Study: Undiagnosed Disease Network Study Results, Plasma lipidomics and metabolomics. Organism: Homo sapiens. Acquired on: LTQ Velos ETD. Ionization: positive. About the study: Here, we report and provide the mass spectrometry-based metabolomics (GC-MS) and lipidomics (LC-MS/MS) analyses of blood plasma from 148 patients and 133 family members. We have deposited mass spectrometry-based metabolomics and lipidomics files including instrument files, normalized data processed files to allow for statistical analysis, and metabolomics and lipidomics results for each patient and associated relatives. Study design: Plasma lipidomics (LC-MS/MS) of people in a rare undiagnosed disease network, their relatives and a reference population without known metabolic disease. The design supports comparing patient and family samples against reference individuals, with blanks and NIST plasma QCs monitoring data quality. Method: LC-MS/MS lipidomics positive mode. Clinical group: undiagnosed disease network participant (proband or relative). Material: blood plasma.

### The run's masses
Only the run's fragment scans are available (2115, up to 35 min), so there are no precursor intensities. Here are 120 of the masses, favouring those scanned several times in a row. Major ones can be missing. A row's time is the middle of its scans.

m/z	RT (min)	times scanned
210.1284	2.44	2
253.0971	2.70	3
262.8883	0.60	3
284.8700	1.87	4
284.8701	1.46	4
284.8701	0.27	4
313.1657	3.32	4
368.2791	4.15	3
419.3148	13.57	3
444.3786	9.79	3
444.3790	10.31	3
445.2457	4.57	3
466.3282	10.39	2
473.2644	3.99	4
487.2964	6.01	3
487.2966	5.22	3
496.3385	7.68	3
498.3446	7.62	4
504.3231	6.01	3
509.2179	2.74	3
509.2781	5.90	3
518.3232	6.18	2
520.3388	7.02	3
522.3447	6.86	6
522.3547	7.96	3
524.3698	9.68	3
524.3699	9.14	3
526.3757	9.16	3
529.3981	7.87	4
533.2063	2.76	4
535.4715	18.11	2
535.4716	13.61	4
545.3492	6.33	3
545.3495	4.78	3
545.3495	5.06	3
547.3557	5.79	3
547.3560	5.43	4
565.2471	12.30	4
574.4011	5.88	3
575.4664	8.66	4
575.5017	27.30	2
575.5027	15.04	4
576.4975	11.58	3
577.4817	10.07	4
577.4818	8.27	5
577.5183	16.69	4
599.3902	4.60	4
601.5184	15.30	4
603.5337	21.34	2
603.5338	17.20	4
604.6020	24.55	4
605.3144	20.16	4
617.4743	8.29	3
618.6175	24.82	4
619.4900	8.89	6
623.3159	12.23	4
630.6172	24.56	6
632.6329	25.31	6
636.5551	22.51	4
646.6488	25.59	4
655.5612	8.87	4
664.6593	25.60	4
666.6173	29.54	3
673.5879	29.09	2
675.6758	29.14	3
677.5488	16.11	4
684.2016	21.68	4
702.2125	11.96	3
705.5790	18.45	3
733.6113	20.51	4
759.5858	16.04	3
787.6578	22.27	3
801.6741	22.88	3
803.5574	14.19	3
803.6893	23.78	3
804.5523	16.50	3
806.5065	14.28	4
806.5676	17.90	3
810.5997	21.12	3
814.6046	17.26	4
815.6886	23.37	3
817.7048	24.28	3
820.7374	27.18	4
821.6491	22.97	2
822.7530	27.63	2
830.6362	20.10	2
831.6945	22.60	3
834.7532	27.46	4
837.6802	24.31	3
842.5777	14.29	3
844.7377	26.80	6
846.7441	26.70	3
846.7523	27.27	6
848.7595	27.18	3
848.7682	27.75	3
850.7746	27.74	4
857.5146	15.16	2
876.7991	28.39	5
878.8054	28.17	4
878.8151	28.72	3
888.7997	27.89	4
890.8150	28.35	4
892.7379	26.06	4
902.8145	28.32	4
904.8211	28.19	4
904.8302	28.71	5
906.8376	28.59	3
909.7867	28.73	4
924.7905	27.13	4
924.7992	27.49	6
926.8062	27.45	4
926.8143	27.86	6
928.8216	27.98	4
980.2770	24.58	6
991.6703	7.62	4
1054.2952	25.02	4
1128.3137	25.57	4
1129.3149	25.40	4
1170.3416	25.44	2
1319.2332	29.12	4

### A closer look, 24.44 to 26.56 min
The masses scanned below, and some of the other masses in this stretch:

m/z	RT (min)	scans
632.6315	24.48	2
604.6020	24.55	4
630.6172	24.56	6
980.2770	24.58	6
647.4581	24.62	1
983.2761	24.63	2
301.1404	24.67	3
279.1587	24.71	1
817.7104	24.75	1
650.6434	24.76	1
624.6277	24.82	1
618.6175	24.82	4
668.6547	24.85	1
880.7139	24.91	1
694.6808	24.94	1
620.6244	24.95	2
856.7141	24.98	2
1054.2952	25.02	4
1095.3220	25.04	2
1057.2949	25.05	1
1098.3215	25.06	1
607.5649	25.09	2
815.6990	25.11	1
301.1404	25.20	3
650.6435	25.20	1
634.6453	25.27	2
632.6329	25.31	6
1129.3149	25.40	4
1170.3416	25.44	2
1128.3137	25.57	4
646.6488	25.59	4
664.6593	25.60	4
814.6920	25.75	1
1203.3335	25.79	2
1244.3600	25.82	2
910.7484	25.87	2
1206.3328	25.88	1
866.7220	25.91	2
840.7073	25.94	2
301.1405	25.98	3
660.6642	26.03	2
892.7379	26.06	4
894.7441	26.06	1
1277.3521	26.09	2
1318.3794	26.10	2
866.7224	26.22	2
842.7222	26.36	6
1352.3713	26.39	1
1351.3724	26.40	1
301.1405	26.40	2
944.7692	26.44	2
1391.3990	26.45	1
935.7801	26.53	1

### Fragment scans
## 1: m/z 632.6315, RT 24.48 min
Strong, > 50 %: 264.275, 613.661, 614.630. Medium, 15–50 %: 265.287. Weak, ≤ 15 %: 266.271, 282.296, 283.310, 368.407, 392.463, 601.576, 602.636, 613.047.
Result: Likely inorganic or metal-containing ion.

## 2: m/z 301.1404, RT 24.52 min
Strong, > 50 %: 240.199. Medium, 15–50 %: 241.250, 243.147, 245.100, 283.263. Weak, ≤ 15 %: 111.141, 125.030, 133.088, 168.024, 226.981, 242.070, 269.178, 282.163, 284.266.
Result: The ion is C16H22NaO4+. Another ion of the same compound would help confirm this. Much of the strong signal is not assigned to this ion.

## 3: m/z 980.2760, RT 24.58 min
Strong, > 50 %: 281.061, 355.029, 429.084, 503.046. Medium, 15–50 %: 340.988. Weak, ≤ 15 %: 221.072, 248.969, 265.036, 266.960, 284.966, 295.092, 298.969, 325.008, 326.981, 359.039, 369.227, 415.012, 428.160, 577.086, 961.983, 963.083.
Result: Likely siloxane background ion. A better scan would help confirm this.

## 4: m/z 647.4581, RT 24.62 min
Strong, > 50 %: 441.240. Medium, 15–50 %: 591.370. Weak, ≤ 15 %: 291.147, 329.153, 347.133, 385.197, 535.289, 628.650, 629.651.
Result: The ion is C42H64O3P+. A better scan would help confirm this. Much of the strong signal is not assigned to this ion.

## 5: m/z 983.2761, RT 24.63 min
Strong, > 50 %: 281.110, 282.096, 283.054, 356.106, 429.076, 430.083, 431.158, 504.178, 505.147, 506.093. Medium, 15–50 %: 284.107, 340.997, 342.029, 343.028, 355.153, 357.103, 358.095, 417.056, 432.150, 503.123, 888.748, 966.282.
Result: Likely siloxane background ion. A better scan would help confirm this.

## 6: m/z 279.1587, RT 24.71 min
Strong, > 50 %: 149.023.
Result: C16H23O4+; most likely C16H22O4 as [M+H]+. No structure assigned. Likely class: Benzene and substituted derivatives.
Chance of each structure for C16H22O4 [M+H]+:
Dibutyl phthalate, CCCCOC(=O)c1ccccc1C(=O)OCCCC, p=0.27
Diisobutyl phthalate, CC(C)COC(=O)c1ccccc1C(=O)OCC(C)C, p=0.08
Octyl hydrogen phthalate, CCCCCCCCOC(=O)c1ccccc1C(=O)O, p=0.07
something else, p=0.58
Assigned peaks:
149.023 = C8H5O3+

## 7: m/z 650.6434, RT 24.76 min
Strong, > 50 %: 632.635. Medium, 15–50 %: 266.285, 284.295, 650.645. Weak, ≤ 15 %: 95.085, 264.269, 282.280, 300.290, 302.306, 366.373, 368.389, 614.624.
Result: A weak lead: Cer 42:1;O2, C42H83NO3, [M+H]+.
Assigned peaks:
264.269 = C18H34N+
266.285 = C18H36N+
282.280 = C18H36NO+
284.295 = C18H38NO+
300.290 = C18H38NO2+
302.306 = C18H40NO2+
614.624 = C42H80NO+ (loss of 2 H2O)
632.635 = C42H82NO2+ (loss of H2O)
650.645 = C42H84NO3+ precursor

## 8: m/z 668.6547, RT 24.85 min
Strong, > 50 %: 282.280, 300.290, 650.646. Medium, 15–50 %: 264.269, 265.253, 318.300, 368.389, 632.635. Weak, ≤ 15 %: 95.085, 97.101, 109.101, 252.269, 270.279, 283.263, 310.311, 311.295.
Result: Probably Cer 42:0;O3, C42H85NO4, as [M+H]+.
Assigned peaks:
95.085 = C7H11+
252.269 = C17H34N+
264.269 = C18H34N+
265.253 = C18H33O+
282.280 = C18H36NO+
300.290 = C18H38NO2+
318.300 = C18H40NO3+
368.389 = C24H50NO+
632.635 = C42H82NO2+ (loss of 2 H2O)
650.646 = C42H84NO3+ (loss of H2O)

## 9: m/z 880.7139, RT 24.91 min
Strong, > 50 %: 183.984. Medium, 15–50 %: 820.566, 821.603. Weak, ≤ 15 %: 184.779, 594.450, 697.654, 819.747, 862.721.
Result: Ion formula probably C52H99NO7P+. A better scan would help confirm this. Much of the strong signal is not assigned to this ion.

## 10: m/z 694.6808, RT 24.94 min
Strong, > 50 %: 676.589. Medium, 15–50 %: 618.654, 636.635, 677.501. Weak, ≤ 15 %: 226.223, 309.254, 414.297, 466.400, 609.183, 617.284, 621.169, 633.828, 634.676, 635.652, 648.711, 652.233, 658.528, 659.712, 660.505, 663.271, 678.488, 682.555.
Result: Likely inorganic or metal-containing ion.

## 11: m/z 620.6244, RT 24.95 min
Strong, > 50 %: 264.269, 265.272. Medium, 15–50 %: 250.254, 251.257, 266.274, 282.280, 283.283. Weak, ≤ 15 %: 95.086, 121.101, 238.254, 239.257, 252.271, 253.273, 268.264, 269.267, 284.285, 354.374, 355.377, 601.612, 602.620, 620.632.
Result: Ion formula probably C41H80NO2+. What was isolated is the M+2 isotope of that ion.

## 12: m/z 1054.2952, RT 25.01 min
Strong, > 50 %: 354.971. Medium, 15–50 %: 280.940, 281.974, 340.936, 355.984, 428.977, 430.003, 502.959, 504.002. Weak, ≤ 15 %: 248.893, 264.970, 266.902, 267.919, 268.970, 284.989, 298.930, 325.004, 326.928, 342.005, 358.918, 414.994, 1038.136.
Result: Likely siloxane background ion. A better scan would help confirm this.

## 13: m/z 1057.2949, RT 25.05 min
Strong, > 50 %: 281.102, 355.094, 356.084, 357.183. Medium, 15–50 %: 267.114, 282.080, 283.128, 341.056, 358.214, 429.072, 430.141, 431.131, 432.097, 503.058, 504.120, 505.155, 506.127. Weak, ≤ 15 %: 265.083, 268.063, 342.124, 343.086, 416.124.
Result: Likely siloxane background ion. A better scan would help confirm this.

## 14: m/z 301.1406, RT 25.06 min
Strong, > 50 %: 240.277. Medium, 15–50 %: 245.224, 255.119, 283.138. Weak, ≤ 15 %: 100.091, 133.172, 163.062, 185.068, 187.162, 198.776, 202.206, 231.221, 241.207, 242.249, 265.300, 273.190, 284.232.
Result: Ion formula probably C16H22NaO4+. A better scan would help confirm this. Much of the strong signal is not assigned to this ion.

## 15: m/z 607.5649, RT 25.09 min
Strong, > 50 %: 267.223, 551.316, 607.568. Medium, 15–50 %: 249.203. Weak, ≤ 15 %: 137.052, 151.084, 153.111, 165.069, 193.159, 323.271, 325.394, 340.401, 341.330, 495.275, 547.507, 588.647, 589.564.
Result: Ion formula probably C39H75O4+. A better scan would help confirm this. Much of the strong signal is not assigned to this ion.

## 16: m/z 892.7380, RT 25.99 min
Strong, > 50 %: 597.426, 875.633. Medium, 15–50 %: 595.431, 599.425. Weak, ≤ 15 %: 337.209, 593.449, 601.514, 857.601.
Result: The ion is C57H98NO6+. A better scan would help confirm this. Much of the strong signal is not assigned to this ion.

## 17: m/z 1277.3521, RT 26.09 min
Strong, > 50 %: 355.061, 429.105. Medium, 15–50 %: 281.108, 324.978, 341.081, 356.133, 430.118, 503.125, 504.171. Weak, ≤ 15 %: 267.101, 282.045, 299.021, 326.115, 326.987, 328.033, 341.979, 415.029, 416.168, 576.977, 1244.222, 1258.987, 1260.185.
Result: Likely siloxane background ion. A better scan would help confirm this.

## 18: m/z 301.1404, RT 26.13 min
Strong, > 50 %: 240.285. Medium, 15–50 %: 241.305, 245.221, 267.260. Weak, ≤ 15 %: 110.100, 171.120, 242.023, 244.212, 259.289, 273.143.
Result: Ion formula probably C16H22NaO4+. A better scan would help confirm this.

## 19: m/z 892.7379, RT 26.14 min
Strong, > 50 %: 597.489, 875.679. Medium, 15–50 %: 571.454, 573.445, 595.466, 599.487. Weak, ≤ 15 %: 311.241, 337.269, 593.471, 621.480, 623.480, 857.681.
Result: Ion formula probably C57H98NO6+. A better scan would help confirm this. Much of the strong signal is not assigned to this ion.

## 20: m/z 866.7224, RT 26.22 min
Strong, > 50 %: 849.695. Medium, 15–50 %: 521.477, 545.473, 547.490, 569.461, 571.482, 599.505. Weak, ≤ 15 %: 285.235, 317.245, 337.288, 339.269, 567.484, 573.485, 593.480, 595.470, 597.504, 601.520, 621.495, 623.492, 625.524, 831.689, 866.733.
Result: Ion formula probably C55H96NO6+. Likely class: Glycerolipids.
Assigned peaks:
337.288 = C25H37+
339.269 = C24H35O+
545.473 = C39H61O+
599.505 = C39H67O4+
601.520 = C39H69O4+
623.492 = C40H65NO4+•
831.689 = C55H91O5+ (loss of H2O + NH3)
849.695 = C55H93O6+ (loss of NH3)
866.733 = C55H96NO6+ precursor

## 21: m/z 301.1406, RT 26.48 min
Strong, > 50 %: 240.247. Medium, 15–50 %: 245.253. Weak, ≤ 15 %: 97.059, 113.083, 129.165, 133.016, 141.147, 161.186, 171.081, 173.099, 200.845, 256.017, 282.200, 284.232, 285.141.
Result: Ion formula probably C16H22NaO4+. A better scan would help confirm this. Much of the strong signal is not assigned to this ion.

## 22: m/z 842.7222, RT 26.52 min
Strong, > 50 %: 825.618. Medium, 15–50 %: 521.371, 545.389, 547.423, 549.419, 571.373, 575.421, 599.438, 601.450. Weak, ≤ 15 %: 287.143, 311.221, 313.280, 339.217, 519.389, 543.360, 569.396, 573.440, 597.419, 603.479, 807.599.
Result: Ion formula probably C53H96NO6+. Much of the strong signal is not assigned to this ion.

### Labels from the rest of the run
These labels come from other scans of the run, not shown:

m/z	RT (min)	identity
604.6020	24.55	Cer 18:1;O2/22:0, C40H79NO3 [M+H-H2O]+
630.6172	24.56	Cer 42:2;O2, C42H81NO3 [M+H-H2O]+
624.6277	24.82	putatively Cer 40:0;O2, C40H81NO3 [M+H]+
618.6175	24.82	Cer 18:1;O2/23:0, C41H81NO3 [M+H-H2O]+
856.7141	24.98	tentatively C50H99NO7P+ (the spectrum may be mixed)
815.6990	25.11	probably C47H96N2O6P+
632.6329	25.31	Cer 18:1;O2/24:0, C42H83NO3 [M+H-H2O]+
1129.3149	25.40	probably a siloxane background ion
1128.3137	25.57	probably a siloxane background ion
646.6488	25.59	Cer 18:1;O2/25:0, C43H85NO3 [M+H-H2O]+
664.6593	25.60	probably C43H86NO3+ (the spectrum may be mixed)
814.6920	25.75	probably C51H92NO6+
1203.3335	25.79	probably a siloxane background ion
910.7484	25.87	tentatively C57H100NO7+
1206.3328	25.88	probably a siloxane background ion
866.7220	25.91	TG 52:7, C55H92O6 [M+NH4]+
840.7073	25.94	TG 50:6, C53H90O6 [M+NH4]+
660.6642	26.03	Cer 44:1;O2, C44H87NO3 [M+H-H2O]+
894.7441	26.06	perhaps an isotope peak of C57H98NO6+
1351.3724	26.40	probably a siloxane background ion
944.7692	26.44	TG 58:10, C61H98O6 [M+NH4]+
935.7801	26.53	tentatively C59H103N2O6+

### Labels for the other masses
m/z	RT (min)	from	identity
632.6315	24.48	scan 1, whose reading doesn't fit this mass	no label
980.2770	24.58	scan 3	probably a siloxane background ion
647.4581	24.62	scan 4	probably C42H64O3P+ (the spectrum may be mixed)
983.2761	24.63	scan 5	probably a siloxane background ion
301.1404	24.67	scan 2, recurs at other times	probably C16H22NaO4+ (the spectrum may be mixed) (perhaps background, or a peak's tail)
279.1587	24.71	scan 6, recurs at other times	probably C16H22O4 [M+H]+ (perhaps background, or a peak's tail)
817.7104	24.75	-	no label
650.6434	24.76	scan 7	tentatively Cer 42:1;O2, C42H83NO3 [M+H]+
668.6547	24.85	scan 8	likely Cer 42:0;O3, C42H85NO4 [M+H]+
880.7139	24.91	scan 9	tentatively C52H99NO7P+ (the spectrum may be mixed)
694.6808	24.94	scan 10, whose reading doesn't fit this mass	no label
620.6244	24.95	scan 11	perhaps an isotope peak of C41H80NO2+
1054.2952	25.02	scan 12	probably a siloxane background ion
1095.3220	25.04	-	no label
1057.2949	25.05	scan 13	probably a siloxane background ion
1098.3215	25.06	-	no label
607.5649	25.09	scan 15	tentatively C39H75O4+ (the spectrum may be mixed)
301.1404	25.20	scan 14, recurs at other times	tentatively C16H22NaO4+ (the spectrum may be mixed) (perhaps background, or a peak's tail)
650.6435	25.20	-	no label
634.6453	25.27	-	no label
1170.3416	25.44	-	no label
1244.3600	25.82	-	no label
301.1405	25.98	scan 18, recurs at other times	tentatively C16H22NaO4+ (perhaps background, or a peak's tail)
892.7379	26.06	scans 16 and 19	probably C57H98NO6+ (the spectrum may be mixed)
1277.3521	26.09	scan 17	probably a siloxane background ion
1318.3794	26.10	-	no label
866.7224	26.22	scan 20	tentatively C55H96NO6+
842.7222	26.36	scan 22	tentatively C53H96NO6+ (the spectrum may be mixed)
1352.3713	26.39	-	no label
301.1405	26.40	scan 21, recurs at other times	tentatively C16H22NaO4+ (the spectrum may be mixed) (perhaps background, or a peak's tail)
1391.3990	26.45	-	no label